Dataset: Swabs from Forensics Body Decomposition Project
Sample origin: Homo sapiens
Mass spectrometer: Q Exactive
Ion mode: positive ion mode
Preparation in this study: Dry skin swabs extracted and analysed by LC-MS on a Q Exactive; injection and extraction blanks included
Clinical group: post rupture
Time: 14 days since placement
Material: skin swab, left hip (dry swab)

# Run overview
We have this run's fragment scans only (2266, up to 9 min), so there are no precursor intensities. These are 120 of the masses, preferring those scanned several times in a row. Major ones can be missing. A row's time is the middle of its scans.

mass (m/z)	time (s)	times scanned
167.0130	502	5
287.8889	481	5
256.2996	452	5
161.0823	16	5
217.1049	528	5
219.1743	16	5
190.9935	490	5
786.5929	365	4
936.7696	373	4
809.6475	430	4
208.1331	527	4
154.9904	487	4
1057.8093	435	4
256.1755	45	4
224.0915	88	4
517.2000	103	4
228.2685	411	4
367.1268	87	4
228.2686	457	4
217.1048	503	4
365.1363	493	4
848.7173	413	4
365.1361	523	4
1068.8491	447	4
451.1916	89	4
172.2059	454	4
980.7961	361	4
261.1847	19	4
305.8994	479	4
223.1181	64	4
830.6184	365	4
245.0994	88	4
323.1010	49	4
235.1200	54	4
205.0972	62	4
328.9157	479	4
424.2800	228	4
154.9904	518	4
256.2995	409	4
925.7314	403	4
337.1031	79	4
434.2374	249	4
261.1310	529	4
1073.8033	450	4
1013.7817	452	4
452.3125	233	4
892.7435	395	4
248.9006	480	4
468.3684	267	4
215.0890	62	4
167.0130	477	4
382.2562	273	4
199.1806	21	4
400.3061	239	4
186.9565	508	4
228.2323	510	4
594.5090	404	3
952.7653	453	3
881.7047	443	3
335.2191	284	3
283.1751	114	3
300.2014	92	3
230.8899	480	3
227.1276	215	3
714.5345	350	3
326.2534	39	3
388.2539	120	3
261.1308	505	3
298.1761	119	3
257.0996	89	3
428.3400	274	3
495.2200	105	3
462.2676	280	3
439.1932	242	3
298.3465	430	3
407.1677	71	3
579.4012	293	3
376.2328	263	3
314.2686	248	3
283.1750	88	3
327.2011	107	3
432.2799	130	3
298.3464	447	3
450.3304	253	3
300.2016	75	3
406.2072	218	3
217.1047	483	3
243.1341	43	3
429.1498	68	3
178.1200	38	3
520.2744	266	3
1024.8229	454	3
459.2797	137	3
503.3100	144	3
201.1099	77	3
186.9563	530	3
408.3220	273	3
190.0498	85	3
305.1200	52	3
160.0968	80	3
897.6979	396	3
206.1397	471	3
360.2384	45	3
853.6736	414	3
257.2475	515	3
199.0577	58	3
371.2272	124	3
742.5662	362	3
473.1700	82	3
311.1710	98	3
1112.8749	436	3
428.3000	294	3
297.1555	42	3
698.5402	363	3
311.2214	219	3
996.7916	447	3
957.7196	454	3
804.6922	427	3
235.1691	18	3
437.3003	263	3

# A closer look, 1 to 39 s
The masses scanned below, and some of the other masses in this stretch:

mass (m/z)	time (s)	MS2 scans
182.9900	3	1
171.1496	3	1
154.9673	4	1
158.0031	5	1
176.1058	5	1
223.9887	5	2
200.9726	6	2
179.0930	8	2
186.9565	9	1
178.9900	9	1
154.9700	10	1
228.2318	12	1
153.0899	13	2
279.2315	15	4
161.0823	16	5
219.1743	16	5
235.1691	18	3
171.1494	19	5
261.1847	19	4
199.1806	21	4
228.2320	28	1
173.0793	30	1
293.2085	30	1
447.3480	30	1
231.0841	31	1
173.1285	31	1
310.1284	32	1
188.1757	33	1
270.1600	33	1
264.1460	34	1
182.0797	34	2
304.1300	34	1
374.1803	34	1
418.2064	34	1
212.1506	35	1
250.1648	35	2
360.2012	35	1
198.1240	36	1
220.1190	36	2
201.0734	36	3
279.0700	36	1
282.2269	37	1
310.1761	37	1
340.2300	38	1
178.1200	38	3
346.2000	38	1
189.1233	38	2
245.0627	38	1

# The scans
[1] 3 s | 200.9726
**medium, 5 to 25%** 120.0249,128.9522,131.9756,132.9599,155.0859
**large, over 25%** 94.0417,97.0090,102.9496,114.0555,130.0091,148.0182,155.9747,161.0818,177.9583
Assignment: Likely inorganic or metal-containing ion. Estimated probability 0.80.

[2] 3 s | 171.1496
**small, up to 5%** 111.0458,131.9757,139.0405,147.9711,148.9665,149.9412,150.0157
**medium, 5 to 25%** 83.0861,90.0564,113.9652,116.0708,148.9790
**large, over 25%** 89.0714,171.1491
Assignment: C9H19N2O+; most likely C9H18N2O as [M+H]+. No structure assigned. Estimated probability 0.83.
Peak formulas, by exact mass:
  171.1491: precursor
  89.0714: C3H9N2O+
  83.0861: C6H11+

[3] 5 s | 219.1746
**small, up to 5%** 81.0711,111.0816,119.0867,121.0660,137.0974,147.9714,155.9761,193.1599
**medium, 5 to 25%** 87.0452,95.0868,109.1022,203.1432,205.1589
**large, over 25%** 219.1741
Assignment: Ion formula C15H23O+; adduct and structure open.

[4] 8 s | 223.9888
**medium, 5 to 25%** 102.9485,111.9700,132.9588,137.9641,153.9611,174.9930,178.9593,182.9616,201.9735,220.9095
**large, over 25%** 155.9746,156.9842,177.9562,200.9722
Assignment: Likely inorganic or metal-containing ion. Estimated probability 0.80.

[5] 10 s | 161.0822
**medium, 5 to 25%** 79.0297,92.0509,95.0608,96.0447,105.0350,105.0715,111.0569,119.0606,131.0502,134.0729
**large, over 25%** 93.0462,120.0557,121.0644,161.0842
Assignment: Low-mass fragments fit 119.0606 C7H7N2+, 96.0447 C5H6NO+, 95.0608 C5H7N2+.

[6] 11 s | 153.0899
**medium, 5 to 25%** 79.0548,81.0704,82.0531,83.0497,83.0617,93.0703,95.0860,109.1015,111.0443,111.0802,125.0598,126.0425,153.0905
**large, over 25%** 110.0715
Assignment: C9H13O2+; most likely C9H12O2 as [M+H]+. No structure assigned.

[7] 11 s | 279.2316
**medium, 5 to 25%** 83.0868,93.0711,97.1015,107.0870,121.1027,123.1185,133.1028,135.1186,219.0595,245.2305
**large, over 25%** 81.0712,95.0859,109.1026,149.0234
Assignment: Ion formula C18H31O2+; adduct and structure open. This scan alone may not settle the call.

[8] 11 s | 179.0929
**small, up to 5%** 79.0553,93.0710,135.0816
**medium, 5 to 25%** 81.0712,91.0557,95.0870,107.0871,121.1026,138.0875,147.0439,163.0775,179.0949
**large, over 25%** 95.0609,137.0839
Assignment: Ion formula probably C8H11N4O+. This scan alone may not settle the call.

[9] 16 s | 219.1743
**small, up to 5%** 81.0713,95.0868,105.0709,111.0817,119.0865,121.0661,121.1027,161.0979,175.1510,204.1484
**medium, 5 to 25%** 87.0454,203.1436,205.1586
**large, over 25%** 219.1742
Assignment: Ion formula probably C15H23O+. Estimated probability 0.88.
Possible structures for C15H24O2 [M+H-H2O]+ (probability):
  3,5-Di-tert-butyl-4-hydroxybenzyl alcohol, CC(C)(C)c1cc(CO)cc(C(C)(C)C)c1O: 0.49
  2,6-di-tert-butyl-4-methoxyphenol, COc1cc(C(C)(C)C)c(O)c(C(C)(C)C)c1: 0.07
  2,5-Di-tert-butyl-4-methoxyphenol, COc1cc(C(C)(C)C)c(O)cc1C(C)(C)C: 0.03
  something else: 0.41
Peak formulas, by exact mass:
  219.1742: precursor
  205.1586: C14H21O+
  203.1436: C14H19O+
  119.0865: C9H11+
  105.0709: C8H9+

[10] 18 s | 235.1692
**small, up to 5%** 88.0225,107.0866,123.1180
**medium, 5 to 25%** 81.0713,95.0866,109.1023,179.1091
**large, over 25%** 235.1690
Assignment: Ion formula C15H23O2+; adduct and structure open. This scan alone may not settle the call.

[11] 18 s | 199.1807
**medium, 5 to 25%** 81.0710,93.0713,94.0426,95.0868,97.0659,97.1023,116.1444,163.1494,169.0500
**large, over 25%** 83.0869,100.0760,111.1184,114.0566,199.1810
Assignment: Ion formula probably C11H23N2O+. This spectrum alone may not be enough to confirm it.

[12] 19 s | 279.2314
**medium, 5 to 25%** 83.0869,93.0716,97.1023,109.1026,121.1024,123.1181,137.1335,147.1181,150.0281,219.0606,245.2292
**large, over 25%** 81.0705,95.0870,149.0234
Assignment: Ion formula C18H31O2+; adduct and structure open. This scan alone may not settle the call.

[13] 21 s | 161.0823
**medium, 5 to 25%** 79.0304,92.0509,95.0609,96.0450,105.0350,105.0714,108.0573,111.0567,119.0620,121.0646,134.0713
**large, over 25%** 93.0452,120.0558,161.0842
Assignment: Losses from the precursor: HCN to 134.0713. Low-mass fragments fit 134.0713 C7H8N3+, 96.0450 C5H6NO+, 93.0452 C5H5N2+.

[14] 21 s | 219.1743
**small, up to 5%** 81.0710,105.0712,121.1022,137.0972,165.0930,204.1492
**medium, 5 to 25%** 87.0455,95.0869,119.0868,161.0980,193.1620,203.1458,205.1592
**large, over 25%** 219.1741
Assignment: Ion formula probably C15H23O+.

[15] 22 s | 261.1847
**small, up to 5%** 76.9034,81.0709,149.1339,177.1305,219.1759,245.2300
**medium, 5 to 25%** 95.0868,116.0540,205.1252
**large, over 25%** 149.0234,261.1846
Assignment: Ion formula probably C17H25O2+. This spectrum alone may not be enough to confirm it.

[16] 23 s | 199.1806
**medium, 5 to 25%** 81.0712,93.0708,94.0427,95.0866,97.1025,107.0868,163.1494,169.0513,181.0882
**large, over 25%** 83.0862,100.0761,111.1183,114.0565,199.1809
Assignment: Ion formula probably C11H23N2O+. This spectrum alone may not be enough to confirm it.

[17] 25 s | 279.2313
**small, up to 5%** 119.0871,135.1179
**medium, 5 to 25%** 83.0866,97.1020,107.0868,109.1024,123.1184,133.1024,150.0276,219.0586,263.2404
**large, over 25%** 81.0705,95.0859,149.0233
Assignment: Ion formula C18H31O2+; adduct and structure open. This scan alone may not settle the call.

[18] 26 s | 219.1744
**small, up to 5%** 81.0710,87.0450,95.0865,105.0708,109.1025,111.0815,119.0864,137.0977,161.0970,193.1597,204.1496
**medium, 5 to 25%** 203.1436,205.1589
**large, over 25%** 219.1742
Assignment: Ion formula probably C15H23O+. Estimated probability 0.88.
Possible structures for C15H24O2 [M+H-H2O]+ (probability):
  3,5-Di-tert-butyl-4-hydroxybenzyl alcohol, CC(C)(C)c1cc(CO)cc(C(C)(C)C)c1O: 0.49
  2,6-di-tert-butyl-4-methoxyphenol, COc1cc(C(C)(C)C)c(O)c(C(C)(C)C)c1: 0.07
  2,5-Di-tert-butyl-4-methoxyphenol, COc1cc(C(C)(C)C)c(O)cc1C(C)(C)C: 0.03
  something else: 0.41
Peak formulas, by exact mass:
  219.1742: precursor
  205.1589: C14H21O+
  203.1436: C14H19O+
  193.1597: C13H21O+
  161.0970: C11H13O+
  119.0864: C9H11+
  111.0815: C7H11O+
  105.0708: C8H9+
  95.0865: C7H11+

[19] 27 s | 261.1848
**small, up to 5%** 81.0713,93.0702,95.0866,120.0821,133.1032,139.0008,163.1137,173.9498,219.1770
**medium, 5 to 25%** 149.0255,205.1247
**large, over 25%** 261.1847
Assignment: Low-mass fragments fit 95.0866 C7H11+, 93.0702 C7H9+.

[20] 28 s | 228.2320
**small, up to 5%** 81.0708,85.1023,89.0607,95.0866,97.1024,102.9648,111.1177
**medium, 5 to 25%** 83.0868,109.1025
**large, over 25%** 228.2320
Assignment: Ion formula probably C14H30NO+.

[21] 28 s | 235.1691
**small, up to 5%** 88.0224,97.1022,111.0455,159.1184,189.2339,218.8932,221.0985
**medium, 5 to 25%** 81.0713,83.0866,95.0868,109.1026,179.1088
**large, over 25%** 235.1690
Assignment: Ion formula probably C15H23O2+.

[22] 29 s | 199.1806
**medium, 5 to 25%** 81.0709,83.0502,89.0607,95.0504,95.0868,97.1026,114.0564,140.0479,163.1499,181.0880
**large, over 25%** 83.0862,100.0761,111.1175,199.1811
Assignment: Ion formula probably C11H23N2O+. This spectrum alone may not be enough to confirm it. Estimated probability 0.82.
Possible structures for C11H22N2O [M+H]+ (probability):
  3-cyclohexyl-1,1-diethylurea, CCN(CC)C(=O)NC1CCCCC1: 0.18
  something else: 0.82
Peak formulas, by exact mass:
  199.1811: precursor
  111.1175: C8H15+
  100.0761: C5H10NO+
  83.0862: C6H11+
  83.0502: C5H7O+
  81.0709: C6H9+

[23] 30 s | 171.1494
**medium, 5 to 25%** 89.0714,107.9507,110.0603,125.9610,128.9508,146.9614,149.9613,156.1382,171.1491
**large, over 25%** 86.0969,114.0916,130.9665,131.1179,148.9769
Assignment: C9H19N2O+; most likely C9H18N2O as [M+H]+. No structure assigned. Estimated probability 0.80.
Peak formulas, by exact mass:
  171.1491: precursor
  131.1179: C6H15N2O+
  114.0916: C6H12NO+
  89.0714: C3H9N2O+
  86.0969: C5H12N+

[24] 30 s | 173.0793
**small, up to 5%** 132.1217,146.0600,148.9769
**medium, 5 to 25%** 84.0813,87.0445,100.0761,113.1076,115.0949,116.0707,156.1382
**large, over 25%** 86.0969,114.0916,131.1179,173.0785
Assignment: Low-mass fragments fit 116.0707 C5H10NO2+, 100.0761 C5H10NO+.

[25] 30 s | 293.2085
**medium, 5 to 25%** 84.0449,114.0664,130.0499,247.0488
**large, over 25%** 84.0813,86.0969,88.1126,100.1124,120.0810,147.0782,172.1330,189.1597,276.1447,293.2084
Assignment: Formula candidates: C13H29N2O5+ 0.38. Low-mass fragments fit 100.1124 C6H14N+, 88.1126 C5H14N+, 86.0969 C5H12N+, 84.0813 C5H10N+, 84.0449 C4H6NO+.

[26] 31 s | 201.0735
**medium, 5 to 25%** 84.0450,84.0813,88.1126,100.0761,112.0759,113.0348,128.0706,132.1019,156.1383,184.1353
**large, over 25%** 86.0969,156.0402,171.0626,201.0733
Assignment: Losses from the precursor: CH2O to 171.0626. Low-mass fragments fit 84.0450 C4H6NO+.

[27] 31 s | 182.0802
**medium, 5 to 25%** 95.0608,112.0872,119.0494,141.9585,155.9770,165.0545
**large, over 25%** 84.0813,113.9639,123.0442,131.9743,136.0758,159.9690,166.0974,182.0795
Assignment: Ion formula C9H12NO3+; adduct and structure open. This scan alone may not settle the call. Much of the strong signal is not assigned to this ion.

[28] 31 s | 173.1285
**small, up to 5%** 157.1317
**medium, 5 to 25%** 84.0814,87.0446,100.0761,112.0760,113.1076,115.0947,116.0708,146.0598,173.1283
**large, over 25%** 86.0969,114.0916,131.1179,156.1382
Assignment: Ion formula C8H17N2O2+; adduct and structure open. Estimated probability 1.00.
Peak formulas, by exact mass:
  173.1283: precursor
  131.1179: C6H15N2O+
  116.0708: C5H10NO2+
  114.0916: C6H12NO+
  113.1076: C6H13N2+
  112.0760: C6H10NO+
  100.0761: C5H10NO+
  87.0446: C4H7O2+
  86.0969: C5H12N+
  84.0814: C5H10N+

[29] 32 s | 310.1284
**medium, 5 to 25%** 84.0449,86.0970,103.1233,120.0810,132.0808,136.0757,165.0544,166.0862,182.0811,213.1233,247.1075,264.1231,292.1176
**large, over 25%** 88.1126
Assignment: Ion formula C15H20NO6+; adduct and structure open. Estimated probability 0.99.
Peak formulas, by exact mass:
  292.1176: C15H18NO5+
  264.1231: C14H18NO4+
  182.0811: C9H12NO3+
  166.0862: C9H12NO2+
  165.0544: C9H9O3+
  136.0757: C8H10NO+
  132.0808: C9H10N+
  120.0810: C8H10N+
  88.1126: C5H14N+
  86.0970: C5H12N+
  84.0449: C4H6NO+

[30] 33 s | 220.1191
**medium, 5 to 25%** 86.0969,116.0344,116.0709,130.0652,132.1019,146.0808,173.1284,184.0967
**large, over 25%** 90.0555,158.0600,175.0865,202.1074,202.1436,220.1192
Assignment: pantothenic acid, CC(C)(CO)C(O)C(=O)NCCC(=O)O; C9H17NO5, [M+H]+. No standard was run. Estimated probability 0.90.
Possible structures for C9H17NO5 [M+H]+ (probability):
  pantothenic acid, CC(C)(CO)C(O)C(=O)NCCC(=O)O: 0.90
  something else: 0.10
Peak formulas, by exact mass:
  220.1192: precursor
  202.1074: C9H16NO4+
  184.0967: C9H14NO3+
  146.0808: C6H12NO3+ from *NC(=O)C(O)C(C)(C)CO
  132.1019: C6H14NO2+
  130.0652: C9H8N+
  116.0709: C5H10NO2+
  116.0344: C4H6NO3+ from *C(=O)NCCC(=O)O
  90.0555: C3H8NO2+
  86.0969: C5H12N+

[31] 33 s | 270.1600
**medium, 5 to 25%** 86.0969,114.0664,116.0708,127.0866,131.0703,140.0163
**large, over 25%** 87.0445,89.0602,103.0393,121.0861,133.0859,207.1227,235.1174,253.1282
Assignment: Low-mass fragments fit 121.0861 C5H13O3+, 89.0602 C4H9O2+, 86.0969 C5H12N+.

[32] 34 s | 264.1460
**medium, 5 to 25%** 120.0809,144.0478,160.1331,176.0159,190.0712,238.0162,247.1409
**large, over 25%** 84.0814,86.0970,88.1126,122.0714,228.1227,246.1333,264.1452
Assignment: Low-mass fragments fit 120.0809 C8H10N+, 88.1126 C5H14N+, 86.0970 C5H12N+, 84.0814 C5H10N+.

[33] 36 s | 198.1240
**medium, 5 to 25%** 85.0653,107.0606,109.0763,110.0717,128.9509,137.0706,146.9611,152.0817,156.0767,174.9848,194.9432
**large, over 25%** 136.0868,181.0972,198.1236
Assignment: Formula only (level 4): C9H15N3O2, [M+H]+.
Peak formulas, by exact mass:
  198.1236: precursor
  181.0972: C9H13N2O2+
  156.0767: C6H10N3O2+
  152.0817: C7H10N3O+
  137.0706: C7H9N2O+
  136.0868: C7H10N3+
  110.0717: C5H8N3+
  109.0763: C6H9N2+
  107.0606: C6H7N2+
  85.0653: C5H9O+

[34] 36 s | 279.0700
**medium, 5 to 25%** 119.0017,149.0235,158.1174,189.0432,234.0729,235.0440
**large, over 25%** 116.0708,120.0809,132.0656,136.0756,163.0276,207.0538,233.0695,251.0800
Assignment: Low-mass fragments fit 132.0656 C5H10NO3+, 116.0708 C5H10NO2+.

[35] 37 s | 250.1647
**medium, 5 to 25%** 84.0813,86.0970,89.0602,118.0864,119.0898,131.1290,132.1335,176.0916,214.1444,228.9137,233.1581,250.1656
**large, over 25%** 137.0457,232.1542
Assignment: C11H24NO5+; most likely C11H23NO5 as [M+H]+. No structure assigned. Estimated probability 0.76.
Peak formulas, by exact mass:
  250.1656: precursor
  232.1542: C11H22NO4+
  214.1444: C11H20NO3+
  176.0916: C7H14NO4+
  118.0864: C5H12NO2+
  89.0602: C4H9O2+
  86.0970: C5H12N+
  84.0813: C5H10N+

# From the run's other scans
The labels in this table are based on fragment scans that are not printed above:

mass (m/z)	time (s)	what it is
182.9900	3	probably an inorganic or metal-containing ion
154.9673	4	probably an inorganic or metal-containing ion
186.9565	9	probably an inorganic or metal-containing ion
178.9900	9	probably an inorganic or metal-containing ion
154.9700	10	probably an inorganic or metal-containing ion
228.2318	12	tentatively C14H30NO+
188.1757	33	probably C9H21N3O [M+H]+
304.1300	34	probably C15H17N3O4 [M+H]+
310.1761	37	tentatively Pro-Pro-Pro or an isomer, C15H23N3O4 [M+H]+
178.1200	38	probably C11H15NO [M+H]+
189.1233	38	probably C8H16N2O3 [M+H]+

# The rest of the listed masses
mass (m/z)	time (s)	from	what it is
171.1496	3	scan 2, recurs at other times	probably C9H18N2O [M+H]+ (perhaps background, or a peak's tail)
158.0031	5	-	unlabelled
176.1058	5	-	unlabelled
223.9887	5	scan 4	probably an inorganic or metal-containing ion
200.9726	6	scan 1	probably an inorganic or metal-containing ion
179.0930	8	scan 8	tentatively C8H11N4O+
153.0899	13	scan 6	probably C9H12O2 [M+H]+
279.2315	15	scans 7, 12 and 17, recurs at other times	probably C18H31O2+ (perhaps background, or a peak's tail)
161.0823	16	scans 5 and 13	unlabelled
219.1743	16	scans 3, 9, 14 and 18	probably C15H23O+
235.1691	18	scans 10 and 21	probably C15H23O2+
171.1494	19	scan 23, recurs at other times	probably C9H18N2O [M+H]+ (perhaps background, or a peak's tail)
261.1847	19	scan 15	tentatively C17H25O2+
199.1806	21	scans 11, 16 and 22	tentatively C11H23N2O+
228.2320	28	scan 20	tentatively C14H30NO+
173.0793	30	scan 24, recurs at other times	unlabelled (perhaps background, or a peak's tail)
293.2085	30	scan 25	unlabelled
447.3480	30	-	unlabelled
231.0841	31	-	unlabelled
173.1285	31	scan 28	C8H17N2O2+
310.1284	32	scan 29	C15H20NO6+
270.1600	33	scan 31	unlabelled
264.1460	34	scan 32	unlabelled
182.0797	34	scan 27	probably C9H12NO3+ (the spectrum may be mixed)
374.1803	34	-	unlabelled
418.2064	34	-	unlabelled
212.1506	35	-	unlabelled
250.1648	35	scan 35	probably C11H23NO5 [M+H]+
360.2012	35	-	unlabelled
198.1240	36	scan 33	probably C9H15N3O2 [M+H]+
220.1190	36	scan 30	pantothenic acid, C9H17NO5 [M+H]+
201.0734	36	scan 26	unlabelled
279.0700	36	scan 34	unlabelled
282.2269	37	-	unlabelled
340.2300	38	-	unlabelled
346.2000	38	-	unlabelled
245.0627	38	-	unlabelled